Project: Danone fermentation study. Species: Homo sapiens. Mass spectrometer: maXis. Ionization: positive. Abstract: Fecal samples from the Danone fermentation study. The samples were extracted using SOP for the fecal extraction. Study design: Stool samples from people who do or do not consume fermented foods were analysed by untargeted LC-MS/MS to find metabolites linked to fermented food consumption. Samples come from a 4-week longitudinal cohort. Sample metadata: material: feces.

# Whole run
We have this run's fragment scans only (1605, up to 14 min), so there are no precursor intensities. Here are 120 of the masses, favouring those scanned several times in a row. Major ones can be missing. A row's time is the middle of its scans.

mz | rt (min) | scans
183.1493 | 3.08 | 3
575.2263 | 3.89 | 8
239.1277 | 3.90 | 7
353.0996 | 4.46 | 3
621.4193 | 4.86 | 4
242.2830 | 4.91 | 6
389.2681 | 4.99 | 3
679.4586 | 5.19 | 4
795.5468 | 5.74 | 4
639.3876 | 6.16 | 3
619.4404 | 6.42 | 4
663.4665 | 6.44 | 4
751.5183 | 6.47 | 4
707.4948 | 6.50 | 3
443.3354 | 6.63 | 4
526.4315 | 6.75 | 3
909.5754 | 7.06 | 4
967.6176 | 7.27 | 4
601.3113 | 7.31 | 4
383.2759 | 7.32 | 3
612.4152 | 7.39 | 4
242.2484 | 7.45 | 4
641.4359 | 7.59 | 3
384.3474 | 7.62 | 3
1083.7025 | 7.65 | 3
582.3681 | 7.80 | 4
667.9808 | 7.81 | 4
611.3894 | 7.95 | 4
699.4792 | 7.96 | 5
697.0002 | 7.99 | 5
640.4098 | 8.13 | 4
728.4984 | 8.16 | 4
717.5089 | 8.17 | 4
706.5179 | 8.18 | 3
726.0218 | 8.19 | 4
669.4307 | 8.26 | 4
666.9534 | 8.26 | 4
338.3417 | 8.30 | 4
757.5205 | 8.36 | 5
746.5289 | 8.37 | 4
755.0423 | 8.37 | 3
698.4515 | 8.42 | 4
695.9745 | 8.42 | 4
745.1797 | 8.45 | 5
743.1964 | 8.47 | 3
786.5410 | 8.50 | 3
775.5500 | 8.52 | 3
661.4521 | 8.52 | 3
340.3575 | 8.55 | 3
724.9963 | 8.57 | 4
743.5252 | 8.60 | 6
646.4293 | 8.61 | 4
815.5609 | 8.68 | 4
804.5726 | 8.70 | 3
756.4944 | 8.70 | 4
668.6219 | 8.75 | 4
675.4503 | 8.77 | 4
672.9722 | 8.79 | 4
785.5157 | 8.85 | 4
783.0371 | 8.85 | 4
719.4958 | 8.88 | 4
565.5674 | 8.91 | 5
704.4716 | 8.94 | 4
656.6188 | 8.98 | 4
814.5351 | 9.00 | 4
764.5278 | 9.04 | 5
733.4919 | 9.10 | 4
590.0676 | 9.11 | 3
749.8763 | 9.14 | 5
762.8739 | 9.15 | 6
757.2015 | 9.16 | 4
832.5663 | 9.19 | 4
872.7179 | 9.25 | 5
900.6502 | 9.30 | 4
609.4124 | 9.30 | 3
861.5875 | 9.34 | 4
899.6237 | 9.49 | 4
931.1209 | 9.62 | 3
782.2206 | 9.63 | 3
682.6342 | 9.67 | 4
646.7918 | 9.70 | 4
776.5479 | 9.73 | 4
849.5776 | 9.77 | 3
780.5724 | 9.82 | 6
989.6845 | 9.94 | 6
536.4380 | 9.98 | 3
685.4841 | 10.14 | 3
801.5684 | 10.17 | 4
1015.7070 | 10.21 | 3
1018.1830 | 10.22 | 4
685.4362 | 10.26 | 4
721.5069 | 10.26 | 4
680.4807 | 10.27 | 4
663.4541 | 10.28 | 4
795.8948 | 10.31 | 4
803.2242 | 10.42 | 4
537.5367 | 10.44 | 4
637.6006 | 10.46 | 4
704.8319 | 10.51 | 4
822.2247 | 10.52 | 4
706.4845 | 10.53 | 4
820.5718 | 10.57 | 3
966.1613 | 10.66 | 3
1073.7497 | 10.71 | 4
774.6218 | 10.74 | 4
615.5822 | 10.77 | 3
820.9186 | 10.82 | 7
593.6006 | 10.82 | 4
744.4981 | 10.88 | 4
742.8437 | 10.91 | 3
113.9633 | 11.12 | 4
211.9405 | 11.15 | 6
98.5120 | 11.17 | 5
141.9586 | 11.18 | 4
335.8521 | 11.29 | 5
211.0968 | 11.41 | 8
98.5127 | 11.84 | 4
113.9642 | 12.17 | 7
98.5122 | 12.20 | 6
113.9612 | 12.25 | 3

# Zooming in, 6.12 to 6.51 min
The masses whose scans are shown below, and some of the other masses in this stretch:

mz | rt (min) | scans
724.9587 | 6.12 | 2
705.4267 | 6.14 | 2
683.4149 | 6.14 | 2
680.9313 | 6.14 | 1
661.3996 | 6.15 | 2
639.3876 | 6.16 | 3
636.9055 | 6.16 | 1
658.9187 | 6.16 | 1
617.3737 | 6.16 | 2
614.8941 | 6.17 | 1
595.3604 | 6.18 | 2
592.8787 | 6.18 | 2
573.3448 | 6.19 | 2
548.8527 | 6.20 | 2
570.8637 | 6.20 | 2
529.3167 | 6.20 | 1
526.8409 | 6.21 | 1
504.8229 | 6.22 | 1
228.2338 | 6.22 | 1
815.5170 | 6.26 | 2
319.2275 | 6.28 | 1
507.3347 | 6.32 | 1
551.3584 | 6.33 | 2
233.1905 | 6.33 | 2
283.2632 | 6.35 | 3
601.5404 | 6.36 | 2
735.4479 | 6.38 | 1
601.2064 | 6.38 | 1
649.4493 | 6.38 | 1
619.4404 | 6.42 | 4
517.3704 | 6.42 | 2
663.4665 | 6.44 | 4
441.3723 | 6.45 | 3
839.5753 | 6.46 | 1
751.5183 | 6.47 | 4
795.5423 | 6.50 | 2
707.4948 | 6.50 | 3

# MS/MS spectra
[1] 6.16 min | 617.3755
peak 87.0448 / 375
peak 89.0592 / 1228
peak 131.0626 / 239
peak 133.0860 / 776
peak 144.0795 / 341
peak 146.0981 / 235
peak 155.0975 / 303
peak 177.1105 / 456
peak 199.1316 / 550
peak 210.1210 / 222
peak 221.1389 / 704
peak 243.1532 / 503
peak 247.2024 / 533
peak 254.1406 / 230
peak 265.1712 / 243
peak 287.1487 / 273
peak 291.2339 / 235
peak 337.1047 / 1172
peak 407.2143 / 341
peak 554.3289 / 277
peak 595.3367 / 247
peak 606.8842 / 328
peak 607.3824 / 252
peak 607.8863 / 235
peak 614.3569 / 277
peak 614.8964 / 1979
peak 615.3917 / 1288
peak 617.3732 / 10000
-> Fragments with one fitting formula: 133.0860 C6H13O3+, 89.0592 C4H9O2+, 87.0448 C4H7O2+. Often a marker: 133.0860 (polyethylene glycol unit), 89.0592 (polyethylene glycol unit); isomers are possible.

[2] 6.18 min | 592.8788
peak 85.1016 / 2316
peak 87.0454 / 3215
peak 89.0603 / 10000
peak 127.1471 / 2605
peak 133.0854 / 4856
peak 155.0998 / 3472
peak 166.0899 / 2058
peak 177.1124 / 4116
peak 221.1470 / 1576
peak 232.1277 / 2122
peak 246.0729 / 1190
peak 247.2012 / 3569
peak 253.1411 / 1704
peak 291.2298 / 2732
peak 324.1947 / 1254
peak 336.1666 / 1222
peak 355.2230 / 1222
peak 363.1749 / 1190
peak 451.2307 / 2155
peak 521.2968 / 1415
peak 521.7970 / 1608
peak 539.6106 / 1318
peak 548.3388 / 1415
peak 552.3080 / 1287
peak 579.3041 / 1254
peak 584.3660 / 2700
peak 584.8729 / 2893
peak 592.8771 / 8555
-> Fragments with one fitting formula: 127.1471 C9H19+, 89.0603 C4H9O2+, 85.1016 C6H13+. Often a marker: 89.0603 (polyethylene glycol unit); isomers are possible.

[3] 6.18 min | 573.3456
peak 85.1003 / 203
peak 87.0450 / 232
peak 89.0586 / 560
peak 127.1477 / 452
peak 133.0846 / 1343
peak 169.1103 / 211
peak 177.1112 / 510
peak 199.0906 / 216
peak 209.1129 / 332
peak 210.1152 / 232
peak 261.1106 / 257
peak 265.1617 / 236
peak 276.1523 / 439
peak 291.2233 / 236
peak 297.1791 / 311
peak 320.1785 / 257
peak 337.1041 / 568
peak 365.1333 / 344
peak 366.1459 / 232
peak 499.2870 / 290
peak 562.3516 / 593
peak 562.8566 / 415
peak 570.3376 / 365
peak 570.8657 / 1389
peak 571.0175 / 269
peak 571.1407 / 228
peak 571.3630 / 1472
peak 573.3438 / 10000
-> Fragments with one fitting formula: 127.1477 C9H19+, 85.1003 C6H13+.

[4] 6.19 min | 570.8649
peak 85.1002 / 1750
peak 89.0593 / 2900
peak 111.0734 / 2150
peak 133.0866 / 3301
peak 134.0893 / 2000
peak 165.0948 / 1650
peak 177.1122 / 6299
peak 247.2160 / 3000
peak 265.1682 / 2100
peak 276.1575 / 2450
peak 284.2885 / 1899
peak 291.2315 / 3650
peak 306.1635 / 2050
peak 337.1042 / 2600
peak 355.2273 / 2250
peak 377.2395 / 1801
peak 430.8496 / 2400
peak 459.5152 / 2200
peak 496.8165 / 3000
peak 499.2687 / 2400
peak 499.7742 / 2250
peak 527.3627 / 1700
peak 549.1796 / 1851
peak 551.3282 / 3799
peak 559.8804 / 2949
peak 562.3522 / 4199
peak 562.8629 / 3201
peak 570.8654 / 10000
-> Fragments with one fitting formula: 133.0866 C6H13O3+, 89.0593 C4H9O2+, 85.1002 C6H13+. Often a marker: 133.0866 (polyethylene glycol unit), 89.0593 (polyethylene glycol unit); isomers are possible.

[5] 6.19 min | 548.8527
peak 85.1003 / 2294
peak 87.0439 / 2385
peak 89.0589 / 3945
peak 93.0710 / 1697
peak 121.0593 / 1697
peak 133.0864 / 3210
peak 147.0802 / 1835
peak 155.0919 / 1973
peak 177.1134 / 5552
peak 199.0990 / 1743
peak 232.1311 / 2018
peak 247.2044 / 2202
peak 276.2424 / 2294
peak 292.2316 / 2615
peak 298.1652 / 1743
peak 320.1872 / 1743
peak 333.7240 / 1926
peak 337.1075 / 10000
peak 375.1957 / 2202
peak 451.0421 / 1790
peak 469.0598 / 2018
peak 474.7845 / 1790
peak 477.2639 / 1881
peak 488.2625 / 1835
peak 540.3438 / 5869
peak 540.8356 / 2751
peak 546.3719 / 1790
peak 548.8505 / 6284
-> Fragments with one fitting formula: 155.0919 C6H11N4O+, 133.0864 C6H13O3+, 89.0589 C4H9O2+, 87.0439 C4H7O2+, 85.1003 C6H13+. Often a marker: 133.0864 (polyethylene glycol unit), 89.0589 (polyethylene glycol unit); isomers are possible.

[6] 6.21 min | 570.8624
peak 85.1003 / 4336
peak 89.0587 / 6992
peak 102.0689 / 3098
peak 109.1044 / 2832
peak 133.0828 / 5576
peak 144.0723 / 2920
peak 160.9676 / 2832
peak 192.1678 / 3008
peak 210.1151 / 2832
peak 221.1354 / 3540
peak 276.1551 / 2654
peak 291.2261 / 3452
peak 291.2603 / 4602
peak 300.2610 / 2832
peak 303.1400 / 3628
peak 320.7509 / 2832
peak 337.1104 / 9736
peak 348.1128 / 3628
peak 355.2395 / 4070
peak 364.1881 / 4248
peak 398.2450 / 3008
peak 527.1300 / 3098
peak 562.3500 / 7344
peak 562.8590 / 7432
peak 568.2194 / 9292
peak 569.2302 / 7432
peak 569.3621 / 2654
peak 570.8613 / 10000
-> Fragments with one fitting formula: 89.0587 C4H9O2+, 85.1003 C6H13+. Often a marker: 89.0587 (polyethylene glycol unit); isomers are possible.

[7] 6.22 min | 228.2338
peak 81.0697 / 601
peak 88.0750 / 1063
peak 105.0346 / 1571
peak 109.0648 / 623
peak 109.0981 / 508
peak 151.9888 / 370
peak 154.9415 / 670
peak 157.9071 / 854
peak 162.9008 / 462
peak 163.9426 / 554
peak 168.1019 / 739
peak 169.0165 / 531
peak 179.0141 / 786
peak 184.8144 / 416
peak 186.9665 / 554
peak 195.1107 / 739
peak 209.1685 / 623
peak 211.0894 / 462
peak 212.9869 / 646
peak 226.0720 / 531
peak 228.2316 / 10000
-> Unassigned.

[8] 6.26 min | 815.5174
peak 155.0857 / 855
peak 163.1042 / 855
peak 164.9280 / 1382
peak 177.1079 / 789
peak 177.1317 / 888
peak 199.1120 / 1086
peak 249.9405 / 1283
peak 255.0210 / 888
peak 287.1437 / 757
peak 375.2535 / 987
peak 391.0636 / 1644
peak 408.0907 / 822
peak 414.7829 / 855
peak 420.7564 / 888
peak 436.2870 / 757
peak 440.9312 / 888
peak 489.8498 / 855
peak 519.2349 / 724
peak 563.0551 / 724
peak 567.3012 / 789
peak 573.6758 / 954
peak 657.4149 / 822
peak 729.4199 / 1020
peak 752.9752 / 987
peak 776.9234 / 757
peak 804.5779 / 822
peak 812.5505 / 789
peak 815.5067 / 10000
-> Tentative composition C41H76NaO14+. This ion alone may not settle the call.

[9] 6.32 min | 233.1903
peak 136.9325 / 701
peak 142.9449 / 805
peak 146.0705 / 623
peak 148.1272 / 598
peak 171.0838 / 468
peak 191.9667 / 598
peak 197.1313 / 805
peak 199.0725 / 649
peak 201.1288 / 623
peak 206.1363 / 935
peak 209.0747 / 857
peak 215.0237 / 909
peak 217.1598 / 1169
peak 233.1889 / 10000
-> Tentative composition C16H25O+. A better scan would help confirm this.

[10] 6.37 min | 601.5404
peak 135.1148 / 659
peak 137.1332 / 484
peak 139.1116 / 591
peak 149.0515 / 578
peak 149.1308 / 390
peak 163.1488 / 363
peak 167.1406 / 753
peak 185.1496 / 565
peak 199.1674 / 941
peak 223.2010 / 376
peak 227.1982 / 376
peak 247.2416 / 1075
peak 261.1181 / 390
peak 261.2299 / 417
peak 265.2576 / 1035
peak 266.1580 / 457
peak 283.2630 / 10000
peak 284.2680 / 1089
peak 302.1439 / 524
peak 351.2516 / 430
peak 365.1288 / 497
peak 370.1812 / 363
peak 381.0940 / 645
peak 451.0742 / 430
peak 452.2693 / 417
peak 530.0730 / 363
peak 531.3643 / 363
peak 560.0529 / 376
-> Tentative composition C36H73O6+.
Peak assignments: 137.1332 = C10H17+ | 139.1116 = C9H15O+ | 247.2416 = C18H31+ | 283.2630 = C18H35O2+

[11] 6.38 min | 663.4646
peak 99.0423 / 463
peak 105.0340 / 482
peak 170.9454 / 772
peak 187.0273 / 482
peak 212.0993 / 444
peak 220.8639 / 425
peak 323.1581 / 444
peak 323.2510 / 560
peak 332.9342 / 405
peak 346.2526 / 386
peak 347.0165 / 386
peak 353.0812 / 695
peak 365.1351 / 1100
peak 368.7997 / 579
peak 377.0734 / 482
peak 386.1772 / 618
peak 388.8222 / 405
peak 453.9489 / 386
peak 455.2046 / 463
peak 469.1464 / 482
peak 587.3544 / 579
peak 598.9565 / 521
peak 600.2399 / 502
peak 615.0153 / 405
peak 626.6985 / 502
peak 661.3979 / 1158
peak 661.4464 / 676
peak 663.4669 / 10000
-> Tentative composition C33H68NaO11+. This ion alone may not settle the call.

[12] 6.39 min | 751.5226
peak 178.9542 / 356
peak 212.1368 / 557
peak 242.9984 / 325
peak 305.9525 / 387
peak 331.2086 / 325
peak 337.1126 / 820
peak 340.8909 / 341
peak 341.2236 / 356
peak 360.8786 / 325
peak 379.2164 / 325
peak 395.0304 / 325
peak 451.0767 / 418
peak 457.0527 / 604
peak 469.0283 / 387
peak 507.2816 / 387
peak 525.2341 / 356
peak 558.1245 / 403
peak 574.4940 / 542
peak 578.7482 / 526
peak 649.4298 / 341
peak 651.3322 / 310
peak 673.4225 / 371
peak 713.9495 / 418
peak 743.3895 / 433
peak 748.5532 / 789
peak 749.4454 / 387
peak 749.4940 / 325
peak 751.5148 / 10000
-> Tentative composition C37H76NaO13+. This ion alone may not settle the call.

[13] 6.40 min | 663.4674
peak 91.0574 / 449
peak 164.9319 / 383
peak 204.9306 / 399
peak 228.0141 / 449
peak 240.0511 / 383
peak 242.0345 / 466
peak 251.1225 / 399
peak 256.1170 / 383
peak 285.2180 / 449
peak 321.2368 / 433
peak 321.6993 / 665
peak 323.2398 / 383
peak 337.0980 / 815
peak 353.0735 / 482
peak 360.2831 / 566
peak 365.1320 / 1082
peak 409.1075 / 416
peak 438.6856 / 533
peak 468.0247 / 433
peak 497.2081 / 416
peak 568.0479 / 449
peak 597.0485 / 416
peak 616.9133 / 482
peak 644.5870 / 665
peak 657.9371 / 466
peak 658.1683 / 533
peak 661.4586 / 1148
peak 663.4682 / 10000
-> Tentative composition C33H68NaO11+. This ion alone may not settle the call.

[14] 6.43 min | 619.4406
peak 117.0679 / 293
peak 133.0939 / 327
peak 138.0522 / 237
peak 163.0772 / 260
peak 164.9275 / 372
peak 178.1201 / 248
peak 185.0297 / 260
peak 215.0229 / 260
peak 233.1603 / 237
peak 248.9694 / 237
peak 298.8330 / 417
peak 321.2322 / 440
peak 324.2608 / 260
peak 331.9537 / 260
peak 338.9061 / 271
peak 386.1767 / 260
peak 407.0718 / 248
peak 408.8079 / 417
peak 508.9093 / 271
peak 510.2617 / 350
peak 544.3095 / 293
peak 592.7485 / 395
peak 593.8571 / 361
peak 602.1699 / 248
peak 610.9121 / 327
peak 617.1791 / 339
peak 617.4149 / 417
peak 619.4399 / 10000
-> Tentative composition C31H64NaO10+. This ion alone may not settle the call.

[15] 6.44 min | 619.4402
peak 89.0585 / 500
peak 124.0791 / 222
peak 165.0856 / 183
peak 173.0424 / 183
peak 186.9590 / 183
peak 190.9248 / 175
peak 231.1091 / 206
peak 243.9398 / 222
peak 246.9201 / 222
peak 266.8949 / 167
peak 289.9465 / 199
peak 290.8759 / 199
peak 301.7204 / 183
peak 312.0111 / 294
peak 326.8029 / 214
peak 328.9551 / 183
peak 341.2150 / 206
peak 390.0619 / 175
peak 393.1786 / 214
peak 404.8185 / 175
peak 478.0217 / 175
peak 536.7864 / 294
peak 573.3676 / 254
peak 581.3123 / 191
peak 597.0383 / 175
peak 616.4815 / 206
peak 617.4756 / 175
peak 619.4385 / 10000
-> Tentative composition C31H64NaO10+. This ion alone may not settle the call.

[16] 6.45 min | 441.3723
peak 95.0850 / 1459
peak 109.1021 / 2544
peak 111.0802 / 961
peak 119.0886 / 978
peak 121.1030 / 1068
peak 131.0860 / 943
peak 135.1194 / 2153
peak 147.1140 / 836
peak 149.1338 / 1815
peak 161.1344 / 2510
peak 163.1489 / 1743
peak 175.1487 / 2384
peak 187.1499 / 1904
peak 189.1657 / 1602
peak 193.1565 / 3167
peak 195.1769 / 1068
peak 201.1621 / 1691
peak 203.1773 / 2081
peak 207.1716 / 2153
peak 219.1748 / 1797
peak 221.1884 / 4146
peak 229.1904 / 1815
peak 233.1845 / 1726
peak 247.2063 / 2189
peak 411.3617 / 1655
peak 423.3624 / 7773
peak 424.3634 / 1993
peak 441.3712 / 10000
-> Ion formula C30H49O2+; adduct and structure open. A better scan would help confirm this.

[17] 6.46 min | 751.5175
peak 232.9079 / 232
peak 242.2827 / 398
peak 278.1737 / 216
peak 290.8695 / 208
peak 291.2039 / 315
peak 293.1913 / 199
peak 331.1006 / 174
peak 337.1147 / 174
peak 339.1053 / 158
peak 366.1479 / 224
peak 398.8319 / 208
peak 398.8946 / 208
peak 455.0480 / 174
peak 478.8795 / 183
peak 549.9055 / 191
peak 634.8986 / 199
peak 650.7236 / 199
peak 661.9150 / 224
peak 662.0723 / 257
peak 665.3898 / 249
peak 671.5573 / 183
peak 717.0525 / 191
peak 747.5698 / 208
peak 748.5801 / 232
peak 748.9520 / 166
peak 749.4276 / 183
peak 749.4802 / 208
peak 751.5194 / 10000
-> Ion formula C37H76NaO13+; adduct and structure open. This ion alone may not settle the call.

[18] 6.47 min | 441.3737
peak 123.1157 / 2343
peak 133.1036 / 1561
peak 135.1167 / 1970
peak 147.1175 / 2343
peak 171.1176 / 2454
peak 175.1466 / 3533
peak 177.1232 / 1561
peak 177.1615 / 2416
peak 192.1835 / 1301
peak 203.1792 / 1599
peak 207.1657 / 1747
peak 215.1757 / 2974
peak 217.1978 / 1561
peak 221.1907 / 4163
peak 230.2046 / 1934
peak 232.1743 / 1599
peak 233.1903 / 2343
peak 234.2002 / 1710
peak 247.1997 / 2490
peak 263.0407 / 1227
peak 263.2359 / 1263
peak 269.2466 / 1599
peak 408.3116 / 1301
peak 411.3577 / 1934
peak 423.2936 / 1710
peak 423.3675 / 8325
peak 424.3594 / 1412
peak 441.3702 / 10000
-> Ion formula C30H49O2+; adduct and structure open.

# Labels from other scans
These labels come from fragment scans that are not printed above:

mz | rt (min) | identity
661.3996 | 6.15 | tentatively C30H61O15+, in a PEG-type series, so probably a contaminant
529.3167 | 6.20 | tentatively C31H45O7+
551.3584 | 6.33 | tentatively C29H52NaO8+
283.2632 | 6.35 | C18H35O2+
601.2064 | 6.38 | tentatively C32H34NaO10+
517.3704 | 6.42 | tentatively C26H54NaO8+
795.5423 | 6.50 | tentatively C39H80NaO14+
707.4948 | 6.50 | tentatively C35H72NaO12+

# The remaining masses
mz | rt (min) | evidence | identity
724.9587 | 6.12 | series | probably a PEG-type polymer or detergent, in a series 44.026 Da apart in neutral mass
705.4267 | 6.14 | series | probably a PEG-type polymer or detergent, in a series 44.026 Da apart in neutral mass
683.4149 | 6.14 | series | probably a PEG-type polymer or detergent, in a series 44.026 Da apart in neutral mass
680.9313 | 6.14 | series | probably a PEG-type polymer or detergent, in a series 44.026 Da apart in neutral mass
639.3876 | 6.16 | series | probably a PEG-type polymer or detergent, in a series 44.026 Da apart in neutral mass
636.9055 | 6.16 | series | probably a PEG-type polymer or detergent, in a series 44.026 Da apart in neutral mass
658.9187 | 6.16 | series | probably a PEG-type polymer or detergent, in a series 44.026 Da apart in neutral mass
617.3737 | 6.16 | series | probably a PEG-type polymer or detergent, in a series 44.026 Da apart in neutral mass
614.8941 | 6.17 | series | probably a PEG-type polymer or detergent, in a series 44.026 Da apart in neutral mass
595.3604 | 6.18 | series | probably a PEG-type polymer or detergent, in a series 44.026 Da apart in neutral mass
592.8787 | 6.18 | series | probably a PEG-type polymer or detergent, in a series 44.026 Da apart in neutral mass
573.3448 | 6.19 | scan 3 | unknown
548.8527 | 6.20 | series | probably a PEG-type polymer or detergent, in a series 44.026 Da apart in neutral mass
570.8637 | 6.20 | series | probably a PEG-type polymer or detergent, in a series 44.026 Da apart in neutral mass
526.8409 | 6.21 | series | probably a PEG-type polymer or detergent, in a series 44.026 Da apart in neutral mass
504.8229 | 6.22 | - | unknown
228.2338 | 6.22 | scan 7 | unknown
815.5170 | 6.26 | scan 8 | tentatively C41H76NaO14+
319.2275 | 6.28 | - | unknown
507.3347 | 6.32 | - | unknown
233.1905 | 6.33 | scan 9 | tentatively C16H25O+
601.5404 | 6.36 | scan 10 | tentatively C36H73O6+
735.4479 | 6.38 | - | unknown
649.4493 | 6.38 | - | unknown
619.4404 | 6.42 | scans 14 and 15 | tentatively C31H64NaO10+
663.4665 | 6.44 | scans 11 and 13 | tentatively C33H68NaO11+
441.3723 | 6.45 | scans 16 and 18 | probably C30H49O2+
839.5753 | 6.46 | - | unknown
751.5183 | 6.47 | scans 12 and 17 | tentatively C37H76NaO13+